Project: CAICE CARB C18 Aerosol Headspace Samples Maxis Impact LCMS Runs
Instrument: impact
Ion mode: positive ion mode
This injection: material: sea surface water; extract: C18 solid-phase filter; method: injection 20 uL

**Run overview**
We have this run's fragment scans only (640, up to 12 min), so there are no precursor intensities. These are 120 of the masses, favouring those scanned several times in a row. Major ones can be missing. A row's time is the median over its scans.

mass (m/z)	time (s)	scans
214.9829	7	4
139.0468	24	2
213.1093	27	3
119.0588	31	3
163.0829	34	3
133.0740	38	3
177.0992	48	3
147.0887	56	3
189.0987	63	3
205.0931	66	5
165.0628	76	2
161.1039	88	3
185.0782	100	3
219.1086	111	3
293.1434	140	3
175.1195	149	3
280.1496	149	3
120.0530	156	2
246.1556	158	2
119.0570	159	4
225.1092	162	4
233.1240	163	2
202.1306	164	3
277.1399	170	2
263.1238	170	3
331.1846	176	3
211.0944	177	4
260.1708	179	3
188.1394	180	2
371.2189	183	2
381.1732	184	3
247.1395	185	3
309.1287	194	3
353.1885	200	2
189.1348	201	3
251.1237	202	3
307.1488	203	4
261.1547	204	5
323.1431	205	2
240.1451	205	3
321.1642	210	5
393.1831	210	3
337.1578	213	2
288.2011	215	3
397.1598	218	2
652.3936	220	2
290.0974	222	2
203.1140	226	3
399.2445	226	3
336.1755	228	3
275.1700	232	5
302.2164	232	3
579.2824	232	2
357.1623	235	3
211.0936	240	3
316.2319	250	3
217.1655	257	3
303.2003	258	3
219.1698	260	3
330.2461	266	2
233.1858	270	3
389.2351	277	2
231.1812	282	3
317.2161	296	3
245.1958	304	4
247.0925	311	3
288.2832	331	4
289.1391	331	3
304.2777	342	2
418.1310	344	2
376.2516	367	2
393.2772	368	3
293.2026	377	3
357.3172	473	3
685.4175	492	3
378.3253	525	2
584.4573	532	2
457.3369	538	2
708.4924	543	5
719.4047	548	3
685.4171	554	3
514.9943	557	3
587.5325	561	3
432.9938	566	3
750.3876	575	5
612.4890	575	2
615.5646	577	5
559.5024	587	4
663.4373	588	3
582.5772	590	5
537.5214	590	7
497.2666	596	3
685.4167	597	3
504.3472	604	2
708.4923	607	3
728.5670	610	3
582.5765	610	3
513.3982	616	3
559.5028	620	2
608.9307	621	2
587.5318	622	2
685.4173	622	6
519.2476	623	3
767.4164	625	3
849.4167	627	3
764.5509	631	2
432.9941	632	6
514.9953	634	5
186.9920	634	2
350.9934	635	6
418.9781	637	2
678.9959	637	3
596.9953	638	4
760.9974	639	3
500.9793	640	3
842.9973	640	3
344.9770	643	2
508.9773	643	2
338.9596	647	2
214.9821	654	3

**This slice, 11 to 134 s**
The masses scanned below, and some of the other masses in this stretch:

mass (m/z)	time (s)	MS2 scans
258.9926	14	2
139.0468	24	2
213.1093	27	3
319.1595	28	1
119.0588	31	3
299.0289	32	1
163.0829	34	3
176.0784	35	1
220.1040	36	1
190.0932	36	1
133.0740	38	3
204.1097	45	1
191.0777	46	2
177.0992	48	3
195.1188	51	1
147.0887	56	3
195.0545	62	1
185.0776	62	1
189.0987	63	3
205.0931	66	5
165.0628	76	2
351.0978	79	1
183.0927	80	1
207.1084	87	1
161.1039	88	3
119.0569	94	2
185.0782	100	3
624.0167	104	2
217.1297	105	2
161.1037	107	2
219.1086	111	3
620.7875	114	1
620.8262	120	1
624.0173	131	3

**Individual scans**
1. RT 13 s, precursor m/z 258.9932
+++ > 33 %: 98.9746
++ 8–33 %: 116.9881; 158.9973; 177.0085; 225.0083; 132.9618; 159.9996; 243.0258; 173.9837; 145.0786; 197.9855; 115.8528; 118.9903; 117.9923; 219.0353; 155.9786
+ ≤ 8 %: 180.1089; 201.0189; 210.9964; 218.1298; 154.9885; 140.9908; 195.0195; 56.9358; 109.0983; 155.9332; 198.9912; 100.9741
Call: Mass differences fit H2S to 225.0083.

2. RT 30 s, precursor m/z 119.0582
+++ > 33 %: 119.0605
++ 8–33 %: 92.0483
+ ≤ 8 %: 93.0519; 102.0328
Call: Likely formula C7H6N2 ([M+H]+, ion C7H7N2+).
Candidates for C7H6N2 [M+H]+, with the chance of each: Indazole, c1ccc2[nH]ncc2c1 (7%) | 7-Azaindole, c1cnc2[nH]ccc2c1 (4%) | none of these (89%)
Fragment ions: 119.0605 C7H7N2+ (precursor) | 102.0328 C7H4N+ loss of NH3 | 92.0483 C6H6N+ loss of HCN

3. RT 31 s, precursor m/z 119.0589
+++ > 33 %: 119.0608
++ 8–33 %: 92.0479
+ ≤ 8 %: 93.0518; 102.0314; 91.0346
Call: Likely formula C7H6N2 ([M+H]+, ion C7H7N2+).
Candidates for C7H6N2 [M+H]+, with the chance of each: Indazole, c1ccc2[nH]ncc2c1 (7%) | 7-Azaindole, c1cnc2[nH]ccc2c1 (4%) | none of these (89%)
Fragment ions: 119.0608 C7H7N2+ (precursor) | 92.0479 C6H6N+ loss of HCN

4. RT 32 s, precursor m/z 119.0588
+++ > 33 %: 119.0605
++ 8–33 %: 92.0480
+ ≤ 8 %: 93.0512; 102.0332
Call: Likely formula C7H6N2 ([M+H]+, ion C7H7N2+).
Candidates for C7H6N2 [M+H]+, with the chance of each: Indazole, c1ccc2[nH]ncc2c1 (7%) | 7-Azaindole, c1cnc2[nH]ccc2c1 (4%) | none of these (89%)
Fragment ions: 119.0605 C7H7N2+ (precursor) | 102.0332 C7H4N+ loss of NH3 | 92.0480 C6H6N+ loss of HCN

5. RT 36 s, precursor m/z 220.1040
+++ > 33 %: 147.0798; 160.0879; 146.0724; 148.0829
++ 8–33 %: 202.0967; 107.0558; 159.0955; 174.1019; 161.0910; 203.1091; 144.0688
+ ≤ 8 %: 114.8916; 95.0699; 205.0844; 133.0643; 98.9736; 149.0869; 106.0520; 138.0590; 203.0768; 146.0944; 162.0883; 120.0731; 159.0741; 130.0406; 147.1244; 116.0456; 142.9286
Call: Best ion formula, uncertain: C11H14N3O2+.
Fragment ions: 202.0967 C11H12N3O+ loss of H2O | 174.1019 C10H12N3+ loss of CH2O2 | 160.0879 C9H10N3+ loss of C2H4O2 | 147.0798 C10H11O+ loss of CH3N3O | 146.0724 C8H8N3+ loss of C3H6O2 | 133.0643 C9H9O+ loss of C2H5N3O | 130.0406 C7H4N3+ loss of C4H10O2 | 116.0456 C3H6N3O2+ loss of C8H8

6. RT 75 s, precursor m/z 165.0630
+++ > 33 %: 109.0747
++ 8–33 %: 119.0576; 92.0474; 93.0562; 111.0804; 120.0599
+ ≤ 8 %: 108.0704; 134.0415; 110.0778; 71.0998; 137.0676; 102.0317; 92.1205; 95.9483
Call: Likely formula C8H8N2O2 ([M+H]+, ion C8H9N2O2+). A better scan would help confirm this.
Candidates for C8H8N2O2 [M+H]+, with the chance of each: N-(2-formamidophenyl)formamide, O=CNc1ccccc1NC=O (25%) | Nc1ccccc1NC(=O)C=O (in silico) (6%) | none of these (69%)
Fragment ions: 109.0747 C6H9N2+ loss of C2O2

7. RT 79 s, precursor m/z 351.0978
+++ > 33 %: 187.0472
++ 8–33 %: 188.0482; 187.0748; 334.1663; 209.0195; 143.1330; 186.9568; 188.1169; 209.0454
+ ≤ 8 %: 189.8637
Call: Elutes with scan 6, and the two masses fit one molecule, C8H8N2O2, as [M+H]+ there and [2M+Na]+ here. Going by this scan only: Candidate ion formulas, none certain: C16H19N2O5S+ 0.11.

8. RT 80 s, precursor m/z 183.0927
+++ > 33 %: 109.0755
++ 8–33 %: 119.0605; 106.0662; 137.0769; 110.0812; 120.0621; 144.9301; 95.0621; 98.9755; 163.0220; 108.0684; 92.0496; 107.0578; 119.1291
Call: Low-mass fragments fit 119.1291 C4H15N4+, 95.0621 C5H7N2+. Candidate ion formulas, none certain: C12H11N2+ 0.22.

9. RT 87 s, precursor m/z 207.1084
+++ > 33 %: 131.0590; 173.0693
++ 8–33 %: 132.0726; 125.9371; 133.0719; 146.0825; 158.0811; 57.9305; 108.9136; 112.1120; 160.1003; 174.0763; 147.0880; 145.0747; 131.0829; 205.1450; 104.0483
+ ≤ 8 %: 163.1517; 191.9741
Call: Mass differences fit C2H4O2 to 147.0880. Low-mass fragments fit 112.1120 C7H14N+.

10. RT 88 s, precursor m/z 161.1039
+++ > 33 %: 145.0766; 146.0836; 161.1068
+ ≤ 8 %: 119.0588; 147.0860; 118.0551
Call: Likely formula C10H12N2 ([M+H]+, ion C10H13N2+).
Fragment ions: 161.1068 C10H13N2+ (precursor) | 145.0766 C9H9N2+ loss of CH4 | 119.0588 C7H7N2+ loss of C3H6

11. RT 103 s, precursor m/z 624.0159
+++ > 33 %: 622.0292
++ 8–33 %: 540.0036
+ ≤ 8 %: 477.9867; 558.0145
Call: Likely inorganic or metal-containing ion.

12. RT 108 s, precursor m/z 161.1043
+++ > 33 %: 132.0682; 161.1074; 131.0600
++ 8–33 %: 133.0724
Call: Likely formula C10H12N2 ([M+H]+, ion C10H13N2+).
Candidates for C10H12N2 [M+H]+, with the chance of each: 2-propyl-1H-benzimidazole, CCCc1nc2ccccc2[nH]1 (24%) | none of these (76%)
Fragment ions: 161.1074 C10H13N2+ (precursor) | 131.0600 C8H7N2+ loss of C2H6

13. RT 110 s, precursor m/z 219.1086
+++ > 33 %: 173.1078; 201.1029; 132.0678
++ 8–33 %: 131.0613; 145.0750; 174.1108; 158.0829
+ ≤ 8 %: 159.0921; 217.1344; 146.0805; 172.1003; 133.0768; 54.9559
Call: Likely formula C12H14N2O2 ([M+H]+, ion C12H15N2O2+).
Candidates for C12H14N2O2 [M+H]+, with the chance of each: 5-(1H-benzimidazol-2-yl)pentanoic acid, O=C(O)CCCCc1nc2ccccc2[nH]1 (6%) | 3-(1H-benzimidazol-2-yl)-2,2-dimethylpropanoic acid, CC(C)(Cc1nc2ccccc2[nH]1)C(=O)O (5%) | none of these (89%)
Fragment ions: 201.1029 C12H13N2O+ loss of H2O | 173.1078 C11H13N2+ loss of CH2O2 | 159.0921 C10H11N2+ loss of C2H4O2 | 145.0750 C9H9N2+ loss of C3H6O2 | 133.0768 C8H9N2+ loss of C4H6O2 | 131.0613 C8H7N2+ loss of C4H8O2

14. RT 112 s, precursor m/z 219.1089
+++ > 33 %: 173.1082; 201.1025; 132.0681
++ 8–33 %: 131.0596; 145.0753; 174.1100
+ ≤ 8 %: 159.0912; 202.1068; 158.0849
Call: Likely formula C12H14N2O2 ([M+H]+, ion C12H15N2O2+).
Candidates for C12H14N2O2 [M+H]+, with the chance of each: 5-(1H-benzimidazol-2-yl)pentanoic acid, O=C(O)CCCCc1nc2ccccc2[nH]1 (6%) | 3-(1H-benzimidazol-2-yl)-2,2-dimethylpropanoic acid, CC(C)(Cc1nc2ccccc2[nH]1)C(=O)O (5%) | none of these (89%)
Fragment ions: 201.1025 C12H13N2O+ loss of H2O | 173.1082 C11H13N2+ loss of CH2O2 | 159.0912 C10H11N2+ loss of C2H4O2 | 145.0753 C9H9N2+ loss of C3H6O2 | 131.0596 C8H7N2+ loss of C4H8O2

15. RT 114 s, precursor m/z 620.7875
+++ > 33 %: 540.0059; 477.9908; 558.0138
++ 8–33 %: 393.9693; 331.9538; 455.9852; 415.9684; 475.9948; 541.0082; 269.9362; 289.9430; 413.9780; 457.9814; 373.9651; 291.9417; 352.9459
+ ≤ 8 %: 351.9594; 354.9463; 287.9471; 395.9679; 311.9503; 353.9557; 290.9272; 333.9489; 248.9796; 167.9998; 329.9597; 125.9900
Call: Likely inorganic or metal-containing ion.

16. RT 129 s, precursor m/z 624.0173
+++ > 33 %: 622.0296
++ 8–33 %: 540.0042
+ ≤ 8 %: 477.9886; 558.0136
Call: Likely inorganic or metal-containing ion. A better scan would help confirm this.

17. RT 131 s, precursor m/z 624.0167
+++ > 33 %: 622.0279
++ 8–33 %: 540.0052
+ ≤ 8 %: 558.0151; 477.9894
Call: Likely inorganic or metal-containing ion. A better scan would help confirm this.

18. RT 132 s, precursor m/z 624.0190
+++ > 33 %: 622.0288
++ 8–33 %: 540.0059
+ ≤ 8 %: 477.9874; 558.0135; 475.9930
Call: Likely inorganic or metal-containing ion. A better scan would help confirm this.

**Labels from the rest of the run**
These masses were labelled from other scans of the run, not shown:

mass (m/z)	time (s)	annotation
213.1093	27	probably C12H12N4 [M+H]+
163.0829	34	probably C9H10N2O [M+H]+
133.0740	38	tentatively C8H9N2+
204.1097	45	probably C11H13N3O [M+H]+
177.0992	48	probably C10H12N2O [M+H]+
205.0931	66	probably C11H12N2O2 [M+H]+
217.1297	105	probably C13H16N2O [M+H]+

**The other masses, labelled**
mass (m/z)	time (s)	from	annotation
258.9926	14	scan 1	no label
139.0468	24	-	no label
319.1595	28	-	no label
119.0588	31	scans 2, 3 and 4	probably C7H6N2 [M+H]+
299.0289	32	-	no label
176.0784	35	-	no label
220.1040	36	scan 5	tentatively C11H14N3O2+
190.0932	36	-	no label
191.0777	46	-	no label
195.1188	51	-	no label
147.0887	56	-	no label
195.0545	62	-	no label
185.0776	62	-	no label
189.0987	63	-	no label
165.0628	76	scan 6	probably C8H8N2O2 [M+H]+
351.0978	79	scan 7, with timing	probably [2M+Na]+ of the molecule that gives 165.0628 (C8H8N2O2)
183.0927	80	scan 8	no label
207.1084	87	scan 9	no label
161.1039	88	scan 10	probably C10H12N2 [M+H]+
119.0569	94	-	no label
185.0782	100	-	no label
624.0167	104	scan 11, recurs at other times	probably an inorganic or metal-containing ion (perhaps background, or a peak's tail)
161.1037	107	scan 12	probably C10H12N2 [M+H]+
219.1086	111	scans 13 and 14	probably C12H14N2O2 [M+H]+
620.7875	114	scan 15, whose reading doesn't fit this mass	no label
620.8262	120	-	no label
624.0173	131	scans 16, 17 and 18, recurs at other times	probably an inorganic or metal-containing ion (perhaps background, or a peak's tail)

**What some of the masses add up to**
- At 76 s, 2 masses probably come from one molecule, C8H8N2O2: 165.0628 [M+H]+ and 351.0978 [2M+Na]+.